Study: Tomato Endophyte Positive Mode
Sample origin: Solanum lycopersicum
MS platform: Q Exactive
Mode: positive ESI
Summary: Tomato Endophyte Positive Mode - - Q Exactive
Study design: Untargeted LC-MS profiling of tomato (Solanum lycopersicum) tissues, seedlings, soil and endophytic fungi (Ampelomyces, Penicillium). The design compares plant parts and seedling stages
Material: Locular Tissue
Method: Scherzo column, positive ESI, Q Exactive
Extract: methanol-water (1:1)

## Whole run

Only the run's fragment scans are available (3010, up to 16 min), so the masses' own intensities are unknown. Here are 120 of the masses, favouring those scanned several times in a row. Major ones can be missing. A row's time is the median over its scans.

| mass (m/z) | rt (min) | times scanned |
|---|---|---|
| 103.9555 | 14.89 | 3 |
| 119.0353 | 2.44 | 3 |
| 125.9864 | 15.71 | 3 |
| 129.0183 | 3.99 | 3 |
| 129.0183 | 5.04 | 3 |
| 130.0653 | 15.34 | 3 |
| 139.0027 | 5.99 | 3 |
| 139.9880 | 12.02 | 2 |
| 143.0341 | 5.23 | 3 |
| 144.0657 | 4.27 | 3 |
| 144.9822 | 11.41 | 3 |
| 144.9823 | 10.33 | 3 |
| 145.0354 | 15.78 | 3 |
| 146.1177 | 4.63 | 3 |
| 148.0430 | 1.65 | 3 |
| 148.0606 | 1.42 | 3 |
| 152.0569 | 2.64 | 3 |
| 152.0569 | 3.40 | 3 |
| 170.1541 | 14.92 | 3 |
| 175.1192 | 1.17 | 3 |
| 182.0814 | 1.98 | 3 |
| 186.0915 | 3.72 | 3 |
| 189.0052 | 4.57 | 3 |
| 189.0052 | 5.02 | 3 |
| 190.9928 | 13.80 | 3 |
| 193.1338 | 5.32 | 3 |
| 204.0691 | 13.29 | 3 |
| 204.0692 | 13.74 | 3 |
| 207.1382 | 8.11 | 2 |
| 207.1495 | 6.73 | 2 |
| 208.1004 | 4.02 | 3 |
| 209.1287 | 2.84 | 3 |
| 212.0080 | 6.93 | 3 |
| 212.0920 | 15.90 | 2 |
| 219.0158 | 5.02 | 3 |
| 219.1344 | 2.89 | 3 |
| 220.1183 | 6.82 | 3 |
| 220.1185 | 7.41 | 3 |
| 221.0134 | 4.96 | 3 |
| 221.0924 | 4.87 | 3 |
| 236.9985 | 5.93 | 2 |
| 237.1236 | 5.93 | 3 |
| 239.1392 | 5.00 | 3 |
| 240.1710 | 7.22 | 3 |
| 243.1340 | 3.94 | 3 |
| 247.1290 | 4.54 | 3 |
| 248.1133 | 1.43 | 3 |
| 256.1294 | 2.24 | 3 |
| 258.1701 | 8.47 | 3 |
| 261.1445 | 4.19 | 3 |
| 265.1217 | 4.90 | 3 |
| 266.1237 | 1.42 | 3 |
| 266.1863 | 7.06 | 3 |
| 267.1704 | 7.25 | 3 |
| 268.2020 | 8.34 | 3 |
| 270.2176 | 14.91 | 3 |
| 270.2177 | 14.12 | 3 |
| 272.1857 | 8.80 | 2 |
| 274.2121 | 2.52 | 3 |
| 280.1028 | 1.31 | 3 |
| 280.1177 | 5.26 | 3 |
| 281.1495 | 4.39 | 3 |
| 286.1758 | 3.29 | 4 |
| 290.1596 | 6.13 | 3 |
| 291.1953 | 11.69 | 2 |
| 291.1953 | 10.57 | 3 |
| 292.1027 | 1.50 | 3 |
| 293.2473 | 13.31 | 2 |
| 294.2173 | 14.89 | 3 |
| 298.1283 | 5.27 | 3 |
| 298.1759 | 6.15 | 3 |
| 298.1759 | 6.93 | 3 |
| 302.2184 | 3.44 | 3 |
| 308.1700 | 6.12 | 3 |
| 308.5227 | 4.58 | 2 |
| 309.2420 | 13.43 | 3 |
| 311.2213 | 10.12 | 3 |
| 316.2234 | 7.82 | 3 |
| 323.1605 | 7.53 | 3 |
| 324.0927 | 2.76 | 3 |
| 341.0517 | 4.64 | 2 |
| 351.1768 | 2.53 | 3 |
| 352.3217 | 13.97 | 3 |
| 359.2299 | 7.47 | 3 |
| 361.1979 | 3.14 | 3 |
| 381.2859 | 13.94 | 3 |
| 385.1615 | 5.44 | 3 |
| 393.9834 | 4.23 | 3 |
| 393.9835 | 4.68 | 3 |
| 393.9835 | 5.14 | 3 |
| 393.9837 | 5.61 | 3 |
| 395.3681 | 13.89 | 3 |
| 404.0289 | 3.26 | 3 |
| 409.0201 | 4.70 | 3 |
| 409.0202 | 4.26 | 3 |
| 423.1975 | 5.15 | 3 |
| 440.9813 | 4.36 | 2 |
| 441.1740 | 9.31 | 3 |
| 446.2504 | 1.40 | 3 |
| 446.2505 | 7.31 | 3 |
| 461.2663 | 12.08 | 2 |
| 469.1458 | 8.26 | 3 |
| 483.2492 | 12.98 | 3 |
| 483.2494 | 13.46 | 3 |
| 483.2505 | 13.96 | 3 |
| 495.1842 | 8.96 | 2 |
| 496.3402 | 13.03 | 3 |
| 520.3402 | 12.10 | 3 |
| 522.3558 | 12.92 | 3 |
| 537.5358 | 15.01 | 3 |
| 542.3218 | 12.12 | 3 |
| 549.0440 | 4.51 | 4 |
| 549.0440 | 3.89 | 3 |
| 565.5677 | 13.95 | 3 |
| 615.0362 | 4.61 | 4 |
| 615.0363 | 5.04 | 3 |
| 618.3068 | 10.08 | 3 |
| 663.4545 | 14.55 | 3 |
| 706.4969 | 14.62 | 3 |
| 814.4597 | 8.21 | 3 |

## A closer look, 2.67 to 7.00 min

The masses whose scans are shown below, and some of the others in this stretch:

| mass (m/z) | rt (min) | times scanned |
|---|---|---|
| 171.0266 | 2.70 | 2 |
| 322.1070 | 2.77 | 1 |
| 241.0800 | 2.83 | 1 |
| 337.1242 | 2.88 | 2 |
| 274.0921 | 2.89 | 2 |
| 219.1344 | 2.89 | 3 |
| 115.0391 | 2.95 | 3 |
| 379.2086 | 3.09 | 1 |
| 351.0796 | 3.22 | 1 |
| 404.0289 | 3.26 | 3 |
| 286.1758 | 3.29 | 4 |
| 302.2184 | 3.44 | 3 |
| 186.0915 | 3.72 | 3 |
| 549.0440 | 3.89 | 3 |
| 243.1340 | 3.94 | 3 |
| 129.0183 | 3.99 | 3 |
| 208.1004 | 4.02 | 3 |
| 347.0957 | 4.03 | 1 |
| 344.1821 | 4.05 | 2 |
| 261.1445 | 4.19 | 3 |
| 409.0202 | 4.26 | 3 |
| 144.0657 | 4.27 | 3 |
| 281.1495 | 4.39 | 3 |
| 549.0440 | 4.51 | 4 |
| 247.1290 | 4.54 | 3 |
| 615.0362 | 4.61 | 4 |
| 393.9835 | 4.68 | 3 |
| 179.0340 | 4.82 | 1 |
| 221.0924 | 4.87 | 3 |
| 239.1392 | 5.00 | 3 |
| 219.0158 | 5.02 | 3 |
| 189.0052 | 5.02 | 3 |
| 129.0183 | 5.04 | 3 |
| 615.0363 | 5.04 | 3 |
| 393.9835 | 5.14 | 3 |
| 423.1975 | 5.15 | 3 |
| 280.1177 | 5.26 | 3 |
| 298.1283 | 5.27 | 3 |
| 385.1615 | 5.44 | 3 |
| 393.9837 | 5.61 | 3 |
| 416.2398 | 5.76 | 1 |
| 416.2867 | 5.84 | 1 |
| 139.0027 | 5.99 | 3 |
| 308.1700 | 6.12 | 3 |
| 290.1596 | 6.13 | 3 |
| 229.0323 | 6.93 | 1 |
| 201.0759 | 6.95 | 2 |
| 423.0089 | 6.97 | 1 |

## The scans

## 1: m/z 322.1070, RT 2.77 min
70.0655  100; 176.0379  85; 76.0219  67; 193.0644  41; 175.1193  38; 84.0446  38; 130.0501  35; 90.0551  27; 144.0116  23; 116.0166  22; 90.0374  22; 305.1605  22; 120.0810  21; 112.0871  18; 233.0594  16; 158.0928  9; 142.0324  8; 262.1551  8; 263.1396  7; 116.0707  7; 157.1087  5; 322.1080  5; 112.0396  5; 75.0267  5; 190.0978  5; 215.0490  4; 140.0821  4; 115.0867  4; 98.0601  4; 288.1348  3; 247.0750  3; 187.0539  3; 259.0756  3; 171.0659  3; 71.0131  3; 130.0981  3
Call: Likely formula C11H19N3O6S ([M+H]+, ion C11H20N3O6S+). Confidence 0.97. Likely class: Carboxylic acids and derivatives.
Fragment ions: 322.1080: C11H20N3O6S+ (precursor) | 233.0594: C8H13N2O4S+ (loss of C3H7NO2) | 215.0490: C8H11N2O3S+ | 193.0644: C6H13N2O3S+ | 190.0978: C10H12N3O+ | 176.0379: C6H10NO3S+ | 158.0928: C6H12N3O2+ | 144.0116: C5H6NO2S+ | 142.0324: C6H8NOS+ | 140.0821: C6H10N3O+ | 130.0501: C5H8NO3+ | 120.0810: C8H10N+ | 116.0707: C5H10NO2+ | 116.0166: C4H6NOS+ | 115.0867: C5H11N2O+ | 112.0871: C5H10N3+ | 112.0396: C5H6NO2+ | 90.0551: C3H8NO2+ | 90.0374: C3H8NS+ | 84.0446: C4H6NO+ | 76.0219: C2H6NS+ | 75.0267: C3H7S+ | 70.0655: C4H8N+
Ranked candidates for C11H19N3O6S [M+H]+: COC(=O)CNC(=O)C(CS)NC(=O)CCC(N)C(=O)O, p=0.44 | none of these, p=0.56

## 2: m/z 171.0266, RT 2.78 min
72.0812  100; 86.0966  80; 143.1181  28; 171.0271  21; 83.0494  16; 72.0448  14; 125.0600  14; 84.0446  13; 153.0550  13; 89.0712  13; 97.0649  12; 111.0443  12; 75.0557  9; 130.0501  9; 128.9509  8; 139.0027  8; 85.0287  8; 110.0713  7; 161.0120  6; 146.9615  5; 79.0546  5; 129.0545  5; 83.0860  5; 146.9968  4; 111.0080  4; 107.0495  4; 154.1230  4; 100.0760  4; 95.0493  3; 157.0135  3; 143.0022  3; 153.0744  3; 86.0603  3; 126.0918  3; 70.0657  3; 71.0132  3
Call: By mass alone: 85.0287 C4H5O2+. No formula scored well. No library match.

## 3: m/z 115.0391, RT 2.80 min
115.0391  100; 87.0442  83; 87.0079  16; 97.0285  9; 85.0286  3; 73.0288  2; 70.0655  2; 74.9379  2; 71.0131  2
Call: The ion is C5H7O3+. Confidence 1.00.
Fragment ions: 115.0391: C5H7O3+ (precursor) | 97.0285: C5H5O2+ (loss of H2O) | 87.0442: C4H7O2+ (loss of CO) | 87.0079: C3H3O3+ (loss of C2H4)

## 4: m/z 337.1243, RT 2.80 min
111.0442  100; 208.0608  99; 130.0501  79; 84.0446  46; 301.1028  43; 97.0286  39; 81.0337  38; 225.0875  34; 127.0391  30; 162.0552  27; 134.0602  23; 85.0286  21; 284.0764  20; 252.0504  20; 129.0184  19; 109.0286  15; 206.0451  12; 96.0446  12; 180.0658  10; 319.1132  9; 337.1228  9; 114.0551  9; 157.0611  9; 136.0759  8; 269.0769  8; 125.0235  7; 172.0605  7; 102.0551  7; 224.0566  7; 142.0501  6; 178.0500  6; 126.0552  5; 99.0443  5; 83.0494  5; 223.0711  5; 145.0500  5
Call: Likely formula C12H20N2O9 ([M+H]+, ion C12H21N2O9+). Confidence 0.98. Likely class: Carboxylic acids and derivatives.
Fragment ions: 337.1228: C12H21N2O9+ (precursor) | 319.1132: C12H19N2O8+ (loss of H2O) | 301.1028: C12H17N2O7+ (loss of 2 H2O) | 284.0764: C12H14NO7+ (loss of 2 H2O + NH3) | 269.0769: C11H13N2O6+ | 252.0504: C11H10NO6+ | 225.0875: C10H13N2O4+ | 224.0566: C10H10NO5+ | 223.0711: C10H11N2O4+ | 208.0608: C10H10NO4+ | 206.0451: C10H8NO4+ | 180.0658: C9H10NO3+ | 178.0500: C9H8NO3+ | 172.0605: C7H10NO4+ | 162.0552: C9H8NO2+ | 157.0611: C6H9N2O3+ | 145.0500: C6H9O4+ | 142.0501: C6H8NO3+ | 136.0759: C8H10NO+ | 134.0602: C8H8NO+ | 130.0501: C5H8NO3+ | 129.0184: C5H5O4+ | 127.0391: C6H7O3+ | 126.0552: C6H8NO2+ | 125.0235: C6H5O3+ | 114.0551: C5H8NO2+ | 111.0442: C6H7O2+ | 109.0286: C6H5O2+ | 102.0551: C4H8NO2+ | 99.0443: C5H7O2+ | 97.0286: C5H5O2+ | 96.0446: C5H6NO+ | 85.0286: C4H5O2+ | 84.0446: C4H6NO+ | 83.0494: C5H7O+ | 81.0337: C5H5O+

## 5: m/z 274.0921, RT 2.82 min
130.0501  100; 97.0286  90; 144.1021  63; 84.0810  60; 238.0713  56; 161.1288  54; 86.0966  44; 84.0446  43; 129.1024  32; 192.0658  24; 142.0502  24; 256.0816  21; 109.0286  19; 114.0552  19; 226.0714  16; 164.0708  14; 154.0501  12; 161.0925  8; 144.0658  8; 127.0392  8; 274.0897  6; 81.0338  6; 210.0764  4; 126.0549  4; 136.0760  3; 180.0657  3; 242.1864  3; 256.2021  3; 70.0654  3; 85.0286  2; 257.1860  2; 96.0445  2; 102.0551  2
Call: Best ion formula, uncertain: C11H16NO7+. This ion alone may not settle the call. Confidence 0.68.
Fragment ions: 274.0897: C11H16NO7+ (precursor) | 256.0816: C11H14NO6+ (loss of H2O) | 238.0713: C11H12NO5+ (loss of 2 H2O) | 226.0714: C10H12NO5+ (loss of CH4O2) | 192.0658: C10H10NO3+ | 164.0708: C9H10NO2+ | 154.0501: C7H8NO3+ | 144.1021: C7H14NO2+ | 144.0658: C6H10NO3+ | 142.0502: C6H8NO3+ | 130.0501: C5H8NO3+ | 127.0392: C6H7O3+ | 114.0552: C5H8NO2+ | 109.0286: C6H5O2+ | 97.0286: C5H5O2+ | 86.0966: C5H12N+ | 84.0810: C5H10N+ | 84.0446: C4H6NO+ | 81.0338: C5H5O+

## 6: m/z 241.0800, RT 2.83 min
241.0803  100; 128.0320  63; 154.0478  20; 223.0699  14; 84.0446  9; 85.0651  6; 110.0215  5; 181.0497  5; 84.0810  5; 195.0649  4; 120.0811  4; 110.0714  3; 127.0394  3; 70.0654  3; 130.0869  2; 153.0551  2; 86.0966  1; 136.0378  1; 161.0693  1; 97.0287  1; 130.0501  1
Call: Likely formula C8H14N2O5 ([M+Na]+, ion C8H14N2NaO5+). Confidence 0.95.
Fragment ions: 241.0803: C8H14N2NaO5+ (precursor) | 223.0699: C8H12N2NaO4+ (loss of H2O) | 154.0478: C5H9NNaO3+ (loss of C3H5NO2) | 128.0320: C3H7NNaO3+ | 127.0394: C6H7O3+ | 120.0811: C8H10N+ | 110.0215: C3H5NNaO2+ | 85.0651: C5H9O+ | 84.0810: C5H10N+ | 84.0446: C4H6NO+

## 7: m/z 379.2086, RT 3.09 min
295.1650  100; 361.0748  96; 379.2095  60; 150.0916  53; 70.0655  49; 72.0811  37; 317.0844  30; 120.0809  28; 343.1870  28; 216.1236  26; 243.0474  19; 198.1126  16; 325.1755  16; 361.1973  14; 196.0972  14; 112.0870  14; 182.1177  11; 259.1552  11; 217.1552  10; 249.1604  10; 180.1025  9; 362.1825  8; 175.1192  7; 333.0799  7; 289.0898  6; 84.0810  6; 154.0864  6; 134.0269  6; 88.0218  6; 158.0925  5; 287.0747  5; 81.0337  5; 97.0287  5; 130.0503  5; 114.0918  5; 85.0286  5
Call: Likely formula C16H30N2O8 ([M+H]+, ion C16H31N2O8+). Confidence 0.86. Likely class: Carboxylic acids and derivatives. This scan alone may not settle the call.
Fragment ions: 379.2095: C16H31N2O8+ (precursor) | 362.1825: C16H28NO8+ (loss of NH3) | 361.1973: C16H29N2O7+ (loss of H2O) | 343.1870: C16H27N2O6+ (loss of 2 H2O) | 325.1755: C16H25N2O5+ (loss of 3 H2O) | 295.1650: C15H23N2O4+ | 259.1552: C13H23O5+ | 249.1604: C14H21N2O2+ | 217.1552: C10H21N2O3+ | 216.1236: C10H18NO4+ | 198.1126: C10H16NO3+ | 196.0972: C10H14NO3+ | 182.1177: C10H16NO2+ | 180.1025: C10H14NO2+ | 154.0864: C8H12NO2+ | 150.0916: C9H12NO+ | 130.0503: C5H8NO3+ | 120.0809: C8H10N+ | 114.0918: C6H12NO+ | 97.0287: C5H5O2+ | 85.0286: C4H5O2+ | 84.0810: C5H10N+ | 81.0337: C5H5O+ | 72.0811: C4H10N+ | 70.0655: C4H8N+
Ranked candidates for C16H30N2O8 [M+H]+: CC(C)C(NC(=O)C(NCC(=O)C(O)C(O)C(O)CO)C(C)C)C(=O)O (in silico), p=0.10 | CC(C)C(NC(=O)C(NCC1(O)OC(CO)C(O)C1O)C(C)C)C(=O)O (in silico), p=0.03 | none of these, p=0.87

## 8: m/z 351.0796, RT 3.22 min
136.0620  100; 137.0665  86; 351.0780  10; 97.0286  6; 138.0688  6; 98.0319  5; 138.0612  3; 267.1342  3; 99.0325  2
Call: By mass alone: 136.0620 C5H6N5+, 97.0286 C5H5O2+. No formula scored well. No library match.

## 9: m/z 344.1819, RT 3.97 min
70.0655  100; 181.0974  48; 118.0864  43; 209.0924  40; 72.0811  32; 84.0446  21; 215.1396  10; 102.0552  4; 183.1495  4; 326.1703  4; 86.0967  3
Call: Likely formula C15H25N3O6 ([M+H]+, ion C15H26N3O6+). Confidence 1.00.
Fragment ions: 215.1396: C10H19N2O3+ | 209.0924: C10H13N2O3+ | 183.1495: C10H19N2O+ | 181.0974: C9H13N2O2+ | 118.0864: C5H12NO2+ | 102.0552: C4H8NO2+ | 84.0446: C4H6NO+ | 72.0811: C4H10N+ | 70.0655: C4H8N+
Ranked candidates for C15H25N3O6 [M+H]+: Glu-Pro-Val, CC(C)C(NC(=O)C1CCCN1C(=O)C(N)CCC(=O)O)C(=O)O, p=0.25 | Glu-Val-Pro, CC(C)C(NC(=O)C(N)CCC(=O)O)C(=O)N1CCCC1C(=O)O, p=0.12 | none of these, p=0.63

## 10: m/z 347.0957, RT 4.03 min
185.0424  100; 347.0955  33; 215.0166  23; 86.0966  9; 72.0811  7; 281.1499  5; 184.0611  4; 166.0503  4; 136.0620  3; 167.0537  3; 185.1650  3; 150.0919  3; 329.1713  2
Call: Best ion formula, uncertain: C12H20NaO10+. Confidence 0.55.
Fragment ions: 347.0955: C12H20NaO10+ (precursor) | 215.0166: C6H8NaO7+ | 185.0424: C6H10NaO5+

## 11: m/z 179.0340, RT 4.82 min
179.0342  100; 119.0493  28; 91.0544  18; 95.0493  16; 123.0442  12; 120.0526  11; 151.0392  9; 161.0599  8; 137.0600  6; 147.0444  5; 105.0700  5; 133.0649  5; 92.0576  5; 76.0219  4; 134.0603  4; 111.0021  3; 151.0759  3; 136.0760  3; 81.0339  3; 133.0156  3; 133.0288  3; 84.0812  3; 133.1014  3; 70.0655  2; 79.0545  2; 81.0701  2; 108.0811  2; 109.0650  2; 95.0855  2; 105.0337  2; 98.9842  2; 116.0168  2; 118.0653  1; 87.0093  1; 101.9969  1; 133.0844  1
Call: Precursor loses CO to 151.0392, CH2O2 to 133.0288. By mass alone: 123.0442 C7H7O2+, 91.0544 C7H7+, 81.0339 C5H5O+. No formula scored well. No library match.

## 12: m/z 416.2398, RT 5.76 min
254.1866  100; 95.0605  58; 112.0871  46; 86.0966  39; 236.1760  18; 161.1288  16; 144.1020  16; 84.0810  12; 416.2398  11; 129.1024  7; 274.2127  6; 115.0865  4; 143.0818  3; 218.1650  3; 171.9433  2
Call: Likely formula C19H33N3O7 ([M+H]+, ion C19H34N3O7+). Confidence 0.76.
Fragment ions: 416.2398: C19H34N3O7+ (precursor) | 274.2127: C13H28N3O3+ | 254.1866: C13H24N3O2+ | 236.1760: C13H22N3O+ | 161.1288: C7H17N2O2+ | 144.1020: C7H14NO2+ | 129.1024: C6H13N2O+ | 112.0871: C5H10N3+ | 95.0605: C5H7N2+ | 86.0966: C5H12N+ | 84.0810: C5H10N+

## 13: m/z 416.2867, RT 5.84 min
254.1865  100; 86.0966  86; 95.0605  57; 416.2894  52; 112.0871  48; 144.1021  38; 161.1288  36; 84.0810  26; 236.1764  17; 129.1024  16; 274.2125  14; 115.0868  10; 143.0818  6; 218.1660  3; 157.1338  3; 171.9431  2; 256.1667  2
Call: Likely formula C19H37N5O5 ([M+H]+, ion C19H38N5O5+). Confidence 0.77.
Fragment ions: 416.2894: C19H38N5O5+ (precursor) | 274.2125: C13H28N3O3+ | 254.1865: C13H24N3O2+ | 236.1764: C13H22N3O+ | 161.1288: C7H17N2O2+ | 144.1021: C7H14NO2+ | 143.0818: C6H11N2O2+ | 129.1024: C6H13N2O+ | 115.0868: C5H11N2O+ | 112.0871: C5H10N3+ | 95.0605: C5H7N2+ | 86.0966: C5H12N+ | 84.0810: C5H10N+
Ranked candidates for C19H37N5O5 [M+H]+: COC(=O)C(CCCCN)NC(=O)C(CC(C)C)NC(=O)C(C)NC(=O)C(C)N (in silico), p=0.14 | none of these, p=0.86

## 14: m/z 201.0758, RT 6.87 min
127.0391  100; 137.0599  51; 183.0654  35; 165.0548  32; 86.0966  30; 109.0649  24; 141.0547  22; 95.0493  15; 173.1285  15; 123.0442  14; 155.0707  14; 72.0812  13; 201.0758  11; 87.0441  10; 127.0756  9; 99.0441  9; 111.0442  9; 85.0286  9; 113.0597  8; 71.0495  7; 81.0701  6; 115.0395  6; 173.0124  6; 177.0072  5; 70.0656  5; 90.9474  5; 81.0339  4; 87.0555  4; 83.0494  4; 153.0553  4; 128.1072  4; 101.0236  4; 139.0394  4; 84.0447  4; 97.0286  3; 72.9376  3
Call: Precursor loses H2O to 183.0654, 2 H2O to 165.0548, C2H4O2 to 141.0547, CH2O2 + H2O to 137.0599. By mass alone: 155.0707 C8H11O3+, 141.0547 C7H9O3+, 127.0756 C7H11O2+, 127.0391 C6H7O3+, 123.0442 C7H7O2+, 115.0395 C5H7O3+, 113.0597 C6H9O2+, 111.0442 C6H7O2+, 109.0649 C7H9O+, 99.0441 C5H7O2+, 95.0493 C6H7O+, 87.0441 C4H7O2+, 85.0286 C4H5O2+, 81.0701 C6H9+, 71.0495 C4H7O+, 70.0656 C4H8N+. No formula scored well. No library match.

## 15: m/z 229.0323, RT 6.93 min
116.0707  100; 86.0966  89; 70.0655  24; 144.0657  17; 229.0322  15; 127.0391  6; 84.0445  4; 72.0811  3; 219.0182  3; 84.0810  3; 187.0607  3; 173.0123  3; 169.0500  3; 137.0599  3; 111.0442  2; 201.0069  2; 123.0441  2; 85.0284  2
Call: By mass alone: 127.0391 C6H7O3+. No formula scored well. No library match.

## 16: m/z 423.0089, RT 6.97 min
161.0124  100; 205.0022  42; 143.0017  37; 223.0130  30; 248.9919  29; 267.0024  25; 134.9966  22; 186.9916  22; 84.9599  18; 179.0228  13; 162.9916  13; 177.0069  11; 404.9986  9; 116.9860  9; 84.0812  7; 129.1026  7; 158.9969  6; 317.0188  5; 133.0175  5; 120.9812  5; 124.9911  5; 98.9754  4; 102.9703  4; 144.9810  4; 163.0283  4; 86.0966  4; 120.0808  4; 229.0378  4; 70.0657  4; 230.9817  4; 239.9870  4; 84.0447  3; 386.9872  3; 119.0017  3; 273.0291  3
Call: Likely metal adduct ion. Confidence 0.62.

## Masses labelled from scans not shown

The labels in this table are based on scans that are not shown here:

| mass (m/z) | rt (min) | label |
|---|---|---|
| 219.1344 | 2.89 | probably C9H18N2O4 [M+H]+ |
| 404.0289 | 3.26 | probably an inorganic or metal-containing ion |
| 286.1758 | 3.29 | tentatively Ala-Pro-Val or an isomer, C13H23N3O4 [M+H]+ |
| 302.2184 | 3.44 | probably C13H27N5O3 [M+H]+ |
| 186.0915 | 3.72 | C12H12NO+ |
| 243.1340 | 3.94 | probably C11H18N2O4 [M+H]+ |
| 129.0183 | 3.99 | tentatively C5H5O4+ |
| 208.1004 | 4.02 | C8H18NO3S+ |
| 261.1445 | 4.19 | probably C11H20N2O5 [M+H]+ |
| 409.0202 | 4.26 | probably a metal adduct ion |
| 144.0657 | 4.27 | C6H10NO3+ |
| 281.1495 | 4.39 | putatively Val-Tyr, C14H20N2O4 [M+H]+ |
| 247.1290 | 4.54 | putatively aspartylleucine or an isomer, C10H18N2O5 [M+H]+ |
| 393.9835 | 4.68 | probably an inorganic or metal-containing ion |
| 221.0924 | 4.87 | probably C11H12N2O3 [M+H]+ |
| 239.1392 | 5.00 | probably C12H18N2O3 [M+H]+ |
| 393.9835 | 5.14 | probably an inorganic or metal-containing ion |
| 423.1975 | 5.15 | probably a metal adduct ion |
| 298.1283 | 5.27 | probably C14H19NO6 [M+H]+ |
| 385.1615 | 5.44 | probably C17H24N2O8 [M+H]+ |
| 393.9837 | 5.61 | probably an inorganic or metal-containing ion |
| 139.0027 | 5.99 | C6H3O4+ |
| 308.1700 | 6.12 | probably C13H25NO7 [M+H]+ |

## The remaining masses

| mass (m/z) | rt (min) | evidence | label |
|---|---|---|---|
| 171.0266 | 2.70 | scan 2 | no label |
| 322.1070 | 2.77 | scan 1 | probably C11H19N3O6S [M+H]+ |
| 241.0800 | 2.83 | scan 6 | probably C8H14N2O5 [M+Na]+ |
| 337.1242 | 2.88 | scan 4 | probably C12H20N2O9 [M+H]+ |
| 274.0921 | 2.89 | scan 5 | tentatively C11H16NO7+ |
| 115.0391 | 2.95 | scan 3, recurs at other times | C5H7O3+ (perhaps background, or a peak's tail) |
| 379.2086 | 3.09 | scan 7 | probably C16H30N2O8 [M+H]+ |
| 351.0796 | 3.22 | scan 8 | no label |
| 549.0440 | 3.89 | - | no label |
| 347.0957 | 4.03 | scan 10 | tentatively C12H20NaO10+ |
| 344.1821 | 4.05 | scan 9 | probably C15H25N3O6 [M+H]+ |
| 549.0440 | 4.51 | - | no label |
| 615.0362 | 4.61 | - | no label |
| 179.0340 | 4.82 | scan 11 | no label |
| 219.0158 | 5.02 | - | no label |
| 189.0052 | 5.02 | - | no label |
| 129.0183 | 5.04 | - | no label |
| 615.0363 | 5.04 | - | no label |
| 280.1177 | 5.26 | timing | probably [M+H-H2O]+ of the molecule that gives 298.1283 (C14H19NO6) |
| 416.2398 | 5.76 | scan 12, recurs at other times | probably C19H33N3O7 [M+H]+ (perhaps background, or a peak's tail) |
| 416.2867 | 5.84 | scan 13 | probably C19H37N5O5 [M+H]+ |
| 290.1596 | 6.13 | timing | probably [M+H-H2O]+ of the molecule that gives 308.1700 (C13H25NO7) |
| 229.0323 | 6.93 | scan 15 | no label |
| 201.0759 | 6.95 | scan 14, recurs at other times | no label (perhaps background, or a peak's tail) |
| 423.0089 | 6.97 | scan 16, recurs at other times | probably a metal adduct ion (perhaps background, or a peak's tail) |

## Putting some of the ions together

- At 5.27 min, 2 masses probably come from one molecule, C14H19NO6: 298.1283 [M+H]+ and 280.1177 [M+H-H2O]+.
- At 6.12 min, 2 masses probably come from one molecule, C13H25NO7: 308.1700 [M+H]+ and 290.1596 [M+H-H2O]+.